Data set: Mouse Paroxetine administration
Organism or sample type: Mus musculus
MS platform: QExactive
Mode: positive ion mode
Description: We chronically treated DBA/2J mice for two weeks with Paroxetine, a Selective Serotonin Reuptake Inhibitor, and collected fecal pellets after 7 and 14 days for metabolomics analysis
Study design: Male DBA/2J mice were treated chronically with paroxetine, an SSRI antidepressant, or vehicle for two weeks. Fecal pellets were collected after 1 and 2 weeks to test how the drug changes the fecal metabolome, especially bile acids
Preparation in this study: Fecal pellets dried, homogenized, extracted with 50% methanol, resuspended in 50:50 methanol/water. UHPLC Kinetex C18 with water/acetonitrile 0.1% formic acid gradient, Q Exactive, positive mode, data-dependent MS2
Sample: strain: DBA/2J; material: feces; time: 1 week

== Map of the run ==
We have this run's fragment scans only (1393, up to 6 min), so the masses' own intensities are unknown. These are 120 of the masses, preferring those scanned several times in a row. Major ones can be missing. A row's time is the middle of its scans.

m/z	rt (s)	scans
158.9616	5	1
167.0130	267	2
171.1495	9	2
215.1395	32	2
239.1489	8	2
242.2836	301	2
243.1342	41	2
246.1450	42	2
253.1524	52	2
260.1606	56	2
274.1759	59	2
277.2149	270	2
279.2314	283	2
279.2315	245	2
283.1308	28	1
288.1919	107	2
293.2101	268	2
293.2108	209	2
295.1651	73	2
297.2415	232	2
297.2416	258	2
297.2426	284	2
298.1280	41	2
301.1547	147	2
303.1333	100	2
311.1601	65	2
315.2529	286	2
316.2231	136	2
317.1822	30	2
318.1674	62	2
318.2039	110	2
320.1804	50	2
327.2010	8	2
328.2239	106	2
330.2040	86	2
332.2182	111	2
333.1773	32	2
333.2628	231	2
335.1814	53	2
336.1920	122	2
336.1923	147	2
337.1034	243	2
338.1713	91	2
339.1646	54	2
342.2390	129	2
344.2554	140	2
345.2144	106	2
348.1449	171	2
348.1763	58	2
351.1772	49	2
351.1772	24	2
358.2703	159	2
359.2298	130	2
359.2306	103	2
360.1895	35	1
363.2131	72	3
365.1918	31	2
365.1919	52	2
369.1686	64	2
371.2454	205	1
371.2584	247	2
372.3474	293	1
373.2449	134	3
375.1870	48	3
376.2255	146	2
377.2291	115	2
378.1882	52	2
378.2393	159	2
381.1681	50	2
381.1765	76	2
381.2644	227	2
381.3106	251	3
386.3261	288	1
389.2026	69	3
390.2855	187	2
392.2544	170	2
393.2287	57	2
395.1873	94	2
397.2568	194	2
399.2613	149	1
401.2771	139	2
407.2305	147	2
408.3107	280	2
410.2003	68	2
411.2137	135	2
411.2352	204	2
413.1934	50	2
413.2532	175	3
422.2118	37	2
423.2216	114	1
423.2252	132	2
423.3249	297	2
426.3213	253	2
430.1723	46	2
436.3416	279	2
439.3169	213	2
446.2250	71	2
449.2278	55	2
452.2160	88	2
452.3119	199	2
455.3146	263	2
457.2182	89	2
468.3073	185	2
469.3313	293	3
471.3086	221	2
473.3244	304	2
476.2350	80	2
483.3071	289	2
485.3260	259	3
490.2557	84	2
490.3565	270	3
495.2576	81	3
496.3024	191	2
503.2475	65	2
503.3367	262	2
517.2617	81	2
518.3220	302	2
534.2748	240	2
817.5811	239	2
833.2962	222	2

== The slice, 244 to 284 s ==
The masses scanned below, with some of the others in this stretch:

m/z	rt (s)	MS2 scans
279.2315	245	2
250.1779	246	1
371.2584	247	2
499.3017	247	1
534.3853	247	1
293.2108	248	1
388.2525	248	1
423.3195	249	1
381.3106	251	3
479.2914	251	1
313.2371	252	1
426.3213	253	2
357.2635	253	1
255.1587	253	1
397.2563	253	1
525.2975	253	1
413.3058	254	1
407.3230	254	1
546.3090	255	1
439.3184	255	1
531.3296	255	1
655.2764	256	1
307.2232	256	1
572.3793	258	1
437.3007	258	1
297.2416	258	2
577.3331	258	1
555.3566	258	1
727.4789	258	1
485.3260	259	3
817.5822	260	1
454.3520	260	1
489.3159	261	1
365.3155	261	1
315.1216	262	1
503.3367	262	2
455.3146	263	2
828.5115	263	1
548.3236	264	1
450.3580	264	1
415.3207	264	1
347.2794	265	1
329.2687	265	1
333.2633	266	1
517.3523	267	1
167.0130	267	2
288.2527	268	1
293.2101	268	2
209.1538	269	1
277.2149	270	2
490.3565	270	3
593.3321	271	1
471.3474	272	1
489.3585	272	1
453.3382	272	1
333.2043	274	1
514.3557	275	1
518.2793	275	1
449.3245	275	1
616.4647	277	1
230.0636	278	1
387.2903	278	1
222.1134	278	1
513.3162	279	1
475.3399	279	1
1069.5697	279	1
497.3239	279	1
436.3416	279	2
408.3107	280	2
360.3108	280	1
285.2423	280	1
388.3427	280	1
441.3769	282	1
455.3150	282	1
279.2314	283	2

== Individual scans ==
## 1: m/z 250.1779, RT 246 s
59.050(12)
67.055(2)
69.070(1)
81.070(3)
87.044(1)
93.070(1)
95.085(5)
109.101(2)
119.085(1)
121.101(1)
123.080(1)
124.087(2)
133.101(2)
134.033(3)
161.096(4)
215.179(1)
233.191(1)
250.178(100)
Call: Tentatively 13-aminotridec-8-enoic acid, NCCCCC=CCCCCCCC(=O)O or a related isomer (C13H25NO2, [M+Na]+). Class: Fatty Acyls. This ion alone may not settle the call.
Peak formulas, by exact mass: 250.178: C13H25NNaO2+ precursor; 133.101: C10H13+; 123.080: C8H11O+; 121.101: C9H13+; 119.085: C9H11+; 109.101: C8H13+ (C5H12NNaO2 lost); 95.085: C7H11+ (C6H14NNaO2 lost); 93.070: C7H9+; 87.044: C4H7O2+ (C9H18NNa lost); 81.070: C6H9+ (C7H16NNaO2 lost); 69.070: C5H9+ (C8H16NNaO2 lost); 67.055: C5H7+ (C8H18NNaO2 lost); 59.050: C3H7O+ (C10H18NNaO lost)

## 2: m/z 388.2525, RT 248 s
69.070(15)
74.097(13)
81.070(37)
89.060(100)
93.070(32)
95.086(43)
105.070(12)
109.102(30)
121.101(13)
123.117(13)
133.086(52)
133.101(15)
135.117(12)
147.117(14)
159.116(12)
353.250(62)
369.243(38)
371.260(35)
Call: Small ions: 159.116 C12H15+, 147.117 C11H15+, 135.117 C10H15+, 133.101 C10H13+, 123.117 C9H15+, 121.101 C9H13+, 109.102 C8H13+, 105.070 C8H9+, 95.086 C7H11+, 93.070 C7H9+, 89.060 C4H9O2+, 81.070 C6H9+, 74.097 C4H12N+, 69.070 C5H9+. Possible markers: 89.060 (polyethylene glycol unit).

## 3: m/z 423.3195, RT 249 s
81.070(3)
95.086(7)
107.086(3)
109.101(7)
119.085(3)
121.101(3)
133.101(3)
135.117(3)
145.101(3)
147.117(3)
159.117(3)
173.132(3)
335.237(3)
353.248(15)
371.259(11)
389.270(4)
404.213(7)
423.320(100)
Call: Likely formula C22H44N2O4 ([M+Na]+, ion C22H44N2NaO4+). This ion alone may not settle the call.
Peak formulas, by exact mass: 423.320: C22H44N2NaO4+ precursor; 173.132: C13H17+; 159.117: C12H15+; 147.117: C11H15+; 145.101: C11H13+; 135.117: C10H15+; 133.101: C10H13+; 121.101: C9H13+; 119.085: C9H11+; 109.101: C8H13+; 107.086: C8H11+; 95.086: C7H11+; 81.070: C6H9+

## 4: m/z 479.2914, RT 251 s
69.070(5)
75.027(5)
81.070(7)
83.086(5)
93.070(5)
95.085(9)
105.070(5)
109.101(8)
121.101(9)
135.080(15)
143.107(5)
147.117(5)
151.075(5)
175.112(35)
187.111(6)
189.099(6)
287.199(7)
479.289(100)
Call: Small ions: 147.117 C11H15+, 121.101 C9H13+, 109.101 C8H13+, 105.070 C8H9+, 95.085 C7H11+, 93.070 C7H9+, 83.086 C6H11+, 81.070 C6H9+, 69.070 C5H9+. Tentative formulas, best first: C29H39N2O4+ 0.28.

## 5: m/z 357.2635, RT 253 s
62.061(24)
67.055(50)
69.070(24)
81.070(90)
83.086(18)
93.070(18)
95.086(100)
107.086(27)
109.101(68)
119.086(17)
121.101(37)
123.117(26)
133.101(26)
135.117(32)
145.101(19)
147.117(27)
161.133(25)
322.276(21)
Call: Likely formula C20H36O5 ([M+H]+, ion C20H37O5+).
Peak formulas, by exact mass: 161.133: C12H17+; 147.117: C11H15+; 145.101: C11H13+; 135.117: C10H15+; 133.101: C10H13+; 123.117: C9H15+; 121.101: C9H13+; 119.086: C9H11+; 109.101: C8H13+; 107.086: C8H11+; 95.086: C7H11+; 93.070: C7H9+; 83.086: C6H11+; 81.070: C6H9+; 69.070: C5H9+; 67.055: C5H7+

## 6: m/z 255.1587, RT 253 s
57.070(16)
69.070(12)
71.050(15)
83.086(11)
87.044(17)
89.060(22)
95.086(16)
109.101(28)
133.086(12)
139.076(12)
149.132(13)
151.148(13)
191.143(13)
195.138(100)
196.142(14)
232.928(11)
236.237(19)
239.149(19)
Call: Likely formula C14H22O4 ([M+H]+, ion C14H23O4+).
Peak formulas, by exact mass: 195.138: C12H19O2+ (C2H4O2 lost); 191.143: C13H19O+ (CH2O2 + H2O lost); 151.148: C11H19+ (C3H4O4 lost); 149.132: C11H17+ (C3H6O4 lost); 139.076: C8H11O2+ (C6H12O2 lost); 109.101: C8H13+ (C6H10O4 lost); 95.086: C7H11+ (C7H12O4 lost); 87.044: C4H7O2+ (C10H16O2 lost); 83.086: C6H11+ (C8H12O4 lost); 71.050: C4H7O+ (C10H16O3 lost); 69.070: C5H9+ (C9H14O4 lost); 57.070: C4H9+ (C10H14O4 lost)

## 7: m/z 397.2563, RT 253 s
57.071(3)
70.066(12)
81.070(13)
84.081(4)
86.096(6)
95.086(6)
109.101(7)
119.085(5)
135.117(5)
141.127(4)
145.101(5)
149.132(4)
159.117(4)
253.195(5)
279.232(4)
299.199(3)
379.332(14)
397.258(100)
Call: Small ions: 159.117 C12H15+, 149.132 C11H17+, 145.101 C11H13+, 135.117 C10H15+, 119.085 C9H11+, 109.101 C8H13+, 95.086 C7H11+, 86.096 C5H12N+, 84.081 C5H10N+, 81.070 C6H9+, 70.066 C4H8N+, 57.071 C4H9+. Possible markers: 86.096 (leucine or isoleucine immonium), 84.081 (lysine or pipecolate immonium), 70.066 (proline immonium).

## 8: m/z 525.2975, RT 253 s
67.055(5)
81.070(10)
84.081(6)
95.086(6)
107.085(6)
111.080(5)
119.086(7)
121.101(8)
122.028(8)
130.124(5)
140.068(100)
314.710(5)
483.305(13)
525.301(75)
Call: Small ions: 121.101 C9H13+, 119.086 C9H11+, 107.085 C8H11+, 95.086 C7H11+, 84.081 C5H10N+, 81.070 C6H9+.

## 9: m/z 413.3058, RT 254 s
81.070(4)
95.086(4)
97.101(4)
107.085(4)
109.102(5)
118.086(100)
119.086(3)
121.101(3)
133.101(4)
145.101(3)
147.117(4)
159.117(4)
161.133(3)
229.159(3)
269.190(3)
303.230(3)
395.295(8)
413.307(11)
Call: Ion formula C27H41O3+; adduct and structure open. Much of the strong signal is not assigned to this ion.

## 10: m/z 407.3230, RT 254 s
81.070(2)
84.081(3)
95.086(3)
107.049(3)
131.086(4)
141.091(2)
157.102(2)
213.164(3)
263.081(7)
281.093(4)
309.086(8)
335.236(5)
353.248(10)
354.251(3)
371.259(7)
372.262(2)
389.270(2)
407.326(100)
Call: Ion formula C22H44N2NaO3+; adduct and structure open. This ion alone may not settle the call.

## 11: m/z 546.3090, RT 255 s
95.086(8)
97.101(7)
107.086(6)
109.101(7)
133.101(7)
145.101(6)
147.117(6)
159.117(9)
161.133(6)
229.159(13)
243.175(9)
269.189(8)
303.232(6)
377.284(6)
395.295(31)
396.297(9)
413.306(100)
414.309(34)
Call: Ion formula probably C27H48NO8S+.

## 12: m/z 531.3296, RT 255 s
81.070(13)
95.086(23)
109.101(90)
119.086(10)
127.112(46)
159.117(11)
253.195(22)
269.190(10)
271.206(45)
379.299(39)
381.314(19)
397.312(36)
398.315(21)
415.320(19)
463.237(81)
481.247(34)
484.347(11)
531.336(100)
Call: Small ions: 159.117 C12H15+, 119.086 C9H11+, 109.101 C8H13+, 95.086 C7H11+, 81.070 C6H9+.

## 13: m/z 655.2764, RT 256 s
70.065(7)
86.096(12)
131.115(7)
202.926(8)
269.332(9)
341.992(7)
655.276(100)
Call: Ion formula probably C36H39N4O8+.

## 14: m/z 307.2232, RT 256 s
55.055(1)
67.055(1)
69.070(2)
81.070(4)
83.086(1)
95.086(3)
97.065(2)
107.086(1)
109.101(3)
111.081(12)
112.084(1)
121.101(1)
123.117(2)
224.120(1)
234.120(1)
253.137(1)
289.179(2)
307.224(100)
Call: Small ions: 123.117 C9H15+, 109.101 C8H13+, 107.086 C8H11+, 95.086 C7H11+, 83.086 C6H11+, 81.070 C6H9+, 69.070 C5H9+, 67.055 C5H7+, 55.055 C4H7+.

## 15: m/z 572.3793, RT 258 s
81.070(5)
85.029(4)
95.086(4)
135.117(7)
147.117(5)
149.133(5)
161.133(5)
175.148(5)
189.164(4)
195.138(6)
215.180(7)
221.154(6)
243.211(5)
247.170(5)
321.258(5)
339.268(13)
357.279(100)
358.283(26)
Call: Ion formula C30H54NO9+; adduct and structure open. Much of the strong signal is not assigned to this ion.

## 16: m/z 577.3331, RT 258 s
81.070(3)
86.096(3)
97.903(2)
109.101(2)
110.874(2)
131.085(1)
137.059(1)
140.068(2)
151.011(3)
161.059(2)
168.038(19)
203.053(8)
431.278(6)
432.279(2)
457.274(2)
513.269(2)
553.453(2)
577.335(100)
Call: Small ions: 131.085 C10H11+, 109.101 C8H13+, 86.096 C5H12N+, 81.070 C6H9+.

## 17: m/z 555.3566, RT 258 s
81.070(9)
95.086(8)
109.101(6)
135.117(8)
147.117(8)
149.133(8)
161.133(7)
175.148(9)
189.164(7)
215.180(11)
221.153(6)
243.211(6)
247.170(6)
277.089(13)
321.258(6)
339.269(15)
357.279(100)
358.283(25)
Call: Likely formula C30H50O9 ([M+H]+, ion C30H51O9+). Class: Steroids and steroid derivatives.
Chance of each structure for C30H50O9 [M+H]+: CC(CCC(=O)O)C1CCC2C3CC(OC4OC(CO)C(O)C(O)C4O)C4CC(O)CCC4(C)C3CCC12C: 0.15; CC(CCC(=O)O)C1CCC2C3CCC4CC(OC5OC(CO)C(O)C(O)C5O)CCC4(C)C3CC(O)C12C: 0.09; chenodeoxycholic acid-3-O-glucoside, CC(CCC(=O)O)C1CCC2C3C(O)CC4CC(OC5OC(CO)C(O)C(O)C5O)CCC4(C)C3CCC12C: 0.06; not listed: 0.70
Peak formulas, by exact mass: 357.279: C24H37O2+ (C6H14O7 lost); 247.170: C16H23O2+; 243.211: C18H27+; 221.153: C14H21O2+; 215.180: C16H23+; 189.164: C14H21+; 175.148: C13H19+; 161.133: C12H17+; 149.133: C11H17+; 147.117: C11H15+; 135.117: C10H15+; 109.101: C8H13+; 95.086: C7H11+; 81.070: C6H9+

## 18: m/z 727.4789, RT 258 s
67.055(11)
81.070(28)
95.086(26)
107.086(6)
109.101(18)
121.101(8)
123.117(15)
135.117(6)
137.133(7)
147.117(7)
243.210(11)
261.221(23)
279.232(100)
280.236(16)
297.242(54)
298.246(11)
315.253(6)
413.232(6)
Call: Small ions: 147.117 C11H15+, 137.133 C10H17+, 135.117 C10H15+, 123.117 C9H15+, 121.101 C9H13+, 109.101 C8H13+, 107.086 C8H11+, 95.086 C7H11+, 81.070 C6H9+, 67.055 C5H7+. Tentative formulas, best first: C43H67O9+ 0.39.

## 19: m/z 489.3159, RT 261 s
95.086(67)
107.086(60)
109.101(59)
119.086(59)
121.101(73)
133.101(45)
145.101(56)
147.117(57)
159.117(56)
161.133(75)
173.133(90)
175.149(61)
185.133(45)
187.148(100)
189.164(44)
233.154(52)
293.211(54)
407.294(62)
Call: Small ions: 173.133 C13H17+, 161.133 C12H17+, 159.117 C12H15+, 147.117 C11H15+, 145.101 C11H13+, 133.101 C10H13+, 121.101 C9H13+, 119.086 C9H11+, 109.101 C8H13+, 107.086 C8H11+, 95.086 C7H11+. Tentative formulas, best first: C28H45N2O3S+ 0.13; C24H45N2O8+ 0.09.

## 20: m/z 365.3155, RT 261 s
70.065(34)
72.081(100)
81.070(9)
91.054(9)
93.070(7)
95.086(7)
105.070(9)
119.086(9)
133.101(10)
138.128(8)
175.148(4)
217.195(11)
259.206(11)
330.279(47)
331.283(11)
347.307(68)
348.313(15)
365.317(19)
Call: A weak lead: FA 18:3;O amide of putrescine, C22H40N2O2, [M+H]+.
Peak formulas, by exact mass: 365.317: C22H41N2O2+ precursor; 348.313: C22H40N2O+•; 347.307: C22H39N2O+ (H2O lost); 330.279: C22H36NO+ (H2O + NH3 lost); 217.195: C16H25+ (C6H16N2O2 lost); 175.148: C13H19+ (C9H22N2O2 lost); 138.128: C9H16N+; 133.101: C10H13+; 119.086: C9H11+; 105.070: C8H9+; 95.086: C7H11+; 93.070: C7H9+; 91.054: C7H7+; 81.070: C6H9+; 72.081: C4H10N+; 70.065: C4H8N+

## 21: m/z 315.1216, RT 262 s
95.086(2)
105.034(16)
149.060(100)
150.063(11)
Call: [M+H]+ of C18H18O5; best candidate, uncertain: Diethylene glycol dibenzoate, O=C(OCCOCCOC(=O)c1ccccc1)c1ccccc1.
Chance of each structure for C18H18O5 [M+H]+: Diethylene glycol dibenzoate, O=C(OCCOCCOC(=O)c1ccccc1)c1ccccc1: 0.52; not listed: 0.48
Peak formulas, by exact mass: 149.060: C9H9O2+ (C9H10O3 lost); 105.034: C7H5O+

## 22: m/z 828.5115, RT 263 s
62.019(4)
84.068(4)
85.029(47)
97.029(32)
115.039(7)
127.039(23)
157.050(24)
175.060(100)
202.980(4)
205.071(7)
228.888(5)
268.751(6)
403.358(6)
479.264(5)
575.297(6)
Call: Likely formula C43H70O14 ([M+NH4]+, ion C43H74NO14+).
Peak formulas, by exact mass: 479.264: C26H39O8+; 403.358: C27H47O2+; 205.071: C8H13O6+; 175.060: C7H11O5+; 157.050: C7H9O4+; 127.039: C6H7O3+; 115.039: C5H7O3+; 97.029: C5H5O2+; 85.029: C4H5O2+

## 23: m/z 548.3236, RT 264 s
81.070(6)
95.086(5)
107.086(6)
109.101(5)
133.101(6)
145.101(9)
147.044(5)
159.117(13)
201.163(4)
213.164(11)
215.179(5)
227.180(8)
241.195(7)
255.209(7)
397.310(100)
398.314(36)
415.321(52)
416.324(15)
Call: Likely formula C27H46O8S ([M+NH4]+, ion C27H50NO8S+).

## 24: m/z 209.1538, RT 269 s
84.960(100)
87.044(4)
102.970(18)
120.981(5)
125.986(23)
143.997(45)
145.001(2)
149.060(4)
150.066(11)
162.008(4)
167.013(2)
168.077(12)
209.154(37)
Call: Ion formula probably C13H21O2+. The call may need more than this one scan. Much of the strong signal is not assigned to this ion.

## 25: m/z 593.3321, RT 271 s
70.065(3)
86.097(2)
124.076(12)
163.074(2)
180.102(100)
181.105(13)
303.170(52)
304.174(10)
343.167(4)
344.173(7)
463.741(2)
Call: [M+H]+ of C33H44N4O6; best candidate, uncertain: Urobilinogen, CCC1=C(C)C(Cc2[nH]c(Cc3[nH]c(CC4NC(=O)C(C)=C4CC)c(C)c3CCC(=O)O)c(CCC(=O)O)c2C)NC1=O. Class: Tetrapyrroles and derivatives.
Chance of each structure for C33H44N4O6 [M+H]+: Urobilinogen, CCC1=C(C)C(Cc2[nH]c(Cc3[nH]c(CC4NC(=O)C(C)=C4CC)c(C)c3CCC(=O)O)c(CCC(=O)O)c2C)NC1=O: 0.64; CCC1=C(C)C(Cc2[nH]c(Cc3[nH]c(CC4NC(=O)C(CC)=C4C)c(C)c3CCC(=O)O)c(CCC(=O)O)c2C)NC1=O: 0.06; not listed: 0.30
Peak formulas, by exact mass: 303.170: C17H23N2O3+; 180.102: C10H14NO2+; 124.076: C7H10NO+

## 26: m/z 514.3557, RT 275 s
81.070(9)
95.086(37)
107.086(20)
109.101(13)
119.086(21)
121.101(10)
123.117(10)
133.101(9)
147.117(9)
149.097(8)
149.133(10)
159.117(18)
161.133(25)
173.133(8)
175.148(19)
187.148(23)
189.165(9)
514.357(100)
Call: Ion formula probably C31H48NO5+. This scan alone may not settle the call.
Peak formulas, by exact mass: 514.357: C31H48NO5+ precursor; 189.165: C14H21+; 187.148: C14H19+; 175.148: C13H19+; 173.133: C13H17+; 161.133: C12H17+; 159.117: C12H15+; 149.133: C11H17+; 149.097: C10H13O+; 147.117: C11H15+; 133.101: C10H13+; 123.117: C9H15+; 121.101: C9H13+; 119.086: C9H11+; 109.101: C8H13+; 107.086: C8H11+; 95.086: C7H11+; 81.070: C6H9+

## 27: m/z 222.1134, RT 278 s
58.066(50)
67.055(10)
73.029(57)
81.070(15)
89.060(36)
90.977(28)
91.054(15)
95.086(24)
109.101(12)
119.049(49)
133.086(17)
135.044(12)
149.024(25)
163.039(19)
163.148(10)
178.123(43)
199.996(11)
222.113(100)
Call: Ion formula probably C12H16NO3+.
Peak formulas, by exact mass: 222.113: C12H16NO3+ precursor; 178.123: C11H16NO+ (CO2 lost); 163.039: C9H7O3+ (C3H9N lost); 149.024: C8H5O3+ (C4H11N lost); 135.044: C8H7O2+ (C4H9NO lost); 119.049: C8H7O+ (C4H9NO2 lost); 109.101: C8H13+ (C4H3NO3 lost); 95.086: C7H11+ (C5H5NO3 lost); 91.054: C7H7+ (C5H9NO3 lost); 81.070: C6H9+ (C6H7NO3 lost); 73.029: C3H5O2+ (C9H11NO lost); 67.055: C5H7+ (C7H9NO3 lost); 58.066: C3H8N+ (C9H8O3 lost)

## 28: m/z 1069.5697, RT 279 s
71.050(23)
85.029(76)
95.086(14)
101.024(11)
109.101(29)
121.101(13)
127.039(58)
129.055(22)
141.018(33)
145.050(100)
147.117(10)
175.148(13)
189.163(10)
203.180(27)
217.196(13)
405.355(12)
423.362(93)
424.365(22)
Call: Small ions: 147.117 C11H15+, 121.101 C9H13+, 109.101 C8H13+, 101.024 C4H5O3+, 95.086 C7H11+, 85.029 C4H5O2+, 71.050 C4H7O+.

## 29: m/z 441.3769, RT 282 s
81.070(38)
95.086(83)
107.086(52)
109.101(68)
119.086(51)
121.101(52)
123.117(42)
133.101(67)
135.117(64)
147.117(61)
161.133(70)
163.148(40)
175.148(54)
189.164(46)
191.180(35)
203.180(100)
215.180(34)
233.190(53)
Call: Small ions: 163.148 C12H19+, 161.133 C12H17+, 147.117 C11H15+, 135.117 C10H15+, 133.101 C10H13+, 123.117 C9H15+, 121.101 C9H13+, 119.086 C9H11+, 109.101 C8H13+, 107.086 C8H11+, 95.086 C7H11+, 81.070 C6H9+. Tentative formulas, best first: C27H53O2S+ 0.46.

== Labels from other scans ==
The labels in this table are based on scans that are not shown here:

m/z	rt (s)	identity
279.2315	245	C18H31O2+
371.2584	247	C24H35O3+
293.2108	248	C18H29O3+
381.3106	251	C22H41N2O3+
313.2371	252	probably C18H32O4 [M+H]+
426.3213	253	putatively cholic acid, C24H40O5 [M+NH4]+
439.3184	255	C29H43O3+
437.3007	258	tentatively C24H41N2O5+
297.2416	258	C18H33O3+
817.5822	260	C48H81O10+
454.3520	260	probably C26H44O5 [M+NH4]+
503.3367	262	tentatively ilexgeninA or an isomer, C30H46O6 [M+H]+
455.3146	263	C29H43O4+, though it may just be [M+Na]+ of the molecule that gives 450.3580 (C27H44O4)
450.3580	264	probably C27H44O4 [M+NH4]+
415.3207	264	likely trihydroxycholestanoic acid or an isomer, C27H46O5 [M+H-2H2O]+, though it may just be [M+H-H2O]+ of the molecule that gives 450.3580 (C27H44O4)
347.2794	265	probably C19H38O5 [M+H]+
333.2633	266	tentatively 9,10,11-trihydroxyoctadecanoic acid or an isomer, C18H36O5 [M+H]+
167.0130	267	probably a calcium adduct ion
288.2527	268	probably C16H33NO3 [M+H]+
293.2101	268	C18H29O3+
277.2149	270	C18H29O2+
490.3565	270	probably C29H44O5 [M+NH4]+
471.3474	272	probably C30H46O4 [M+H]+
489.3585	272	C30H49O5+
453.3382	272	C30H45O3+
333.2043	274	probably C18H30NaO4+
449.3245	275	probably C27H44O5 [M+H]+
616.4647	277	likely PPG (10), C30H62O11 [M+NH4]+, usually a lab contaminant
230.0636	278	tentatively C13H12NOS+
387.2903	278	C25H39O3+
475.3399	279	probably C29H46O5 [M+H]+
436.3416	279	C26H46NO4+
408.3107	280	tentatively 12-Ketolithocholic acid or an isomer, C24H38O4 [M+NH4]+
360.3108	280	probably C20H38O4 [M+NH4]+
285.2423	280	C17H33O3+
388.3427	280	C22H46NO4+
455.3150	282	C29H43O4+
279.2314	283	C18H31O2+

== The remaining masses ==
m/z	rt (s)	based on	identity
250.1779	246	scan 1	tentatively 13-aminotridec-8-enoic acid or an isomer, C13H25NO2 [M+Na]+
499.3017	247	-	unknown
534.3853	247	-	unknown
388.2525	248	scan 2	unknown
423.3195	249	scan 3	probably C22H44N2O4 [M+Na]+
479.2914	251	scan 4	unknown
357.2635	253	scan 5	probably C20H36O5 [M+H]+
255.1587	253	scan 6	probably C14H22O4 [M+H]+
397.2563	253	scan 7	unknown
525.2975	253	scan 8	unknown
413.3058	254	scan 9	probably C27H41O3+ (the spectrum may be mixed)
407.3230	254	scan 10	probably C22H44N2NaO3+
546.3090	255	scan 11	tentatively C27H48NO8S+
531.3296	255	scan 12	unknown
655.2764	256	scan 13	tentatively C36H39N4O8+
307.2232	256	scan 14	unknown
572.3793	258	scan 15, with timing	probably [M+NH4]+ of the molecule that gives 555.3566 (C30H50O9)
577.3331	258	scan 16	unknown
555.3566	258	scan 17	probably C30H50O9 [M+H]+
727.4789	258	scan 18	unknown
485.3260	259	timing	probably [M+H-H2O]+ of the molecule that gives 503.3367 (tentatively ilexgeninA or an isomer)
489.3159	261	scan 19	unknown
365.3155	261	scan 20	tentatively FA 18:3;O amide of putrescine, C22H40N2O2 [M+H]+
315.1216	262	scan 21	tentatively Diethylene glycol dibenzoate, C18H18O5 [M+H]+, usually a lab contaminant
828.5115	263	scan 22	probably C43H70O14 [M+NH4]+
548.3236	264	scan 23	probably C27H46O8S [M+NH4]+
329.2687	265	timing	probably [M+H-H2O]+ of the molecule that gives 347.2794 (C19H38O5)
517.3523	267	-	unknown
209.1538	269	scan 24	tentatively C13H21O2+ (the spectrum may be mixed)
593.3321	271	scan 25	tentatively Urobilinogen, C33H44N4O6 [M+H]+
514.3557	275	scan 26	tentatively C31H48NO5+
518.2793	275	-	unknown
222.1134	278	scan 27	tentatively C12H16NO3+
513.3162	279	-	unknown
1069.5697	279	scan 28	unknown
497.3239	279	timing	probably [M+Na]+ of the molecule that gives 475.3399 (C29H46O5)
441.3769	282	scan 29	unknown

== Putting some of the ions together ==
- At 258 s, 2 masses probably come from one molecule, C30H50O9: 555.3566 [M+H]+ and 572.3793 [M+NH4]+.
- At 262 s, 2 masses probably come from one molecule, tentatively ilexgeninA or an isomer (C30H46O6): 503.3367 [M+H]+ and 485.3260 [M+H-H2O]+.
- At 265 s, 2 masses probably come from one molecule, C19H38O5: 347.2794 [M+H]+ and 329.2687 [M+H-H2O]+.
- At 279 s, 2 masses probably come from one molecule, C29H46O5: 475.3399 [M+H]+ and 497.3239 [M+Na]+.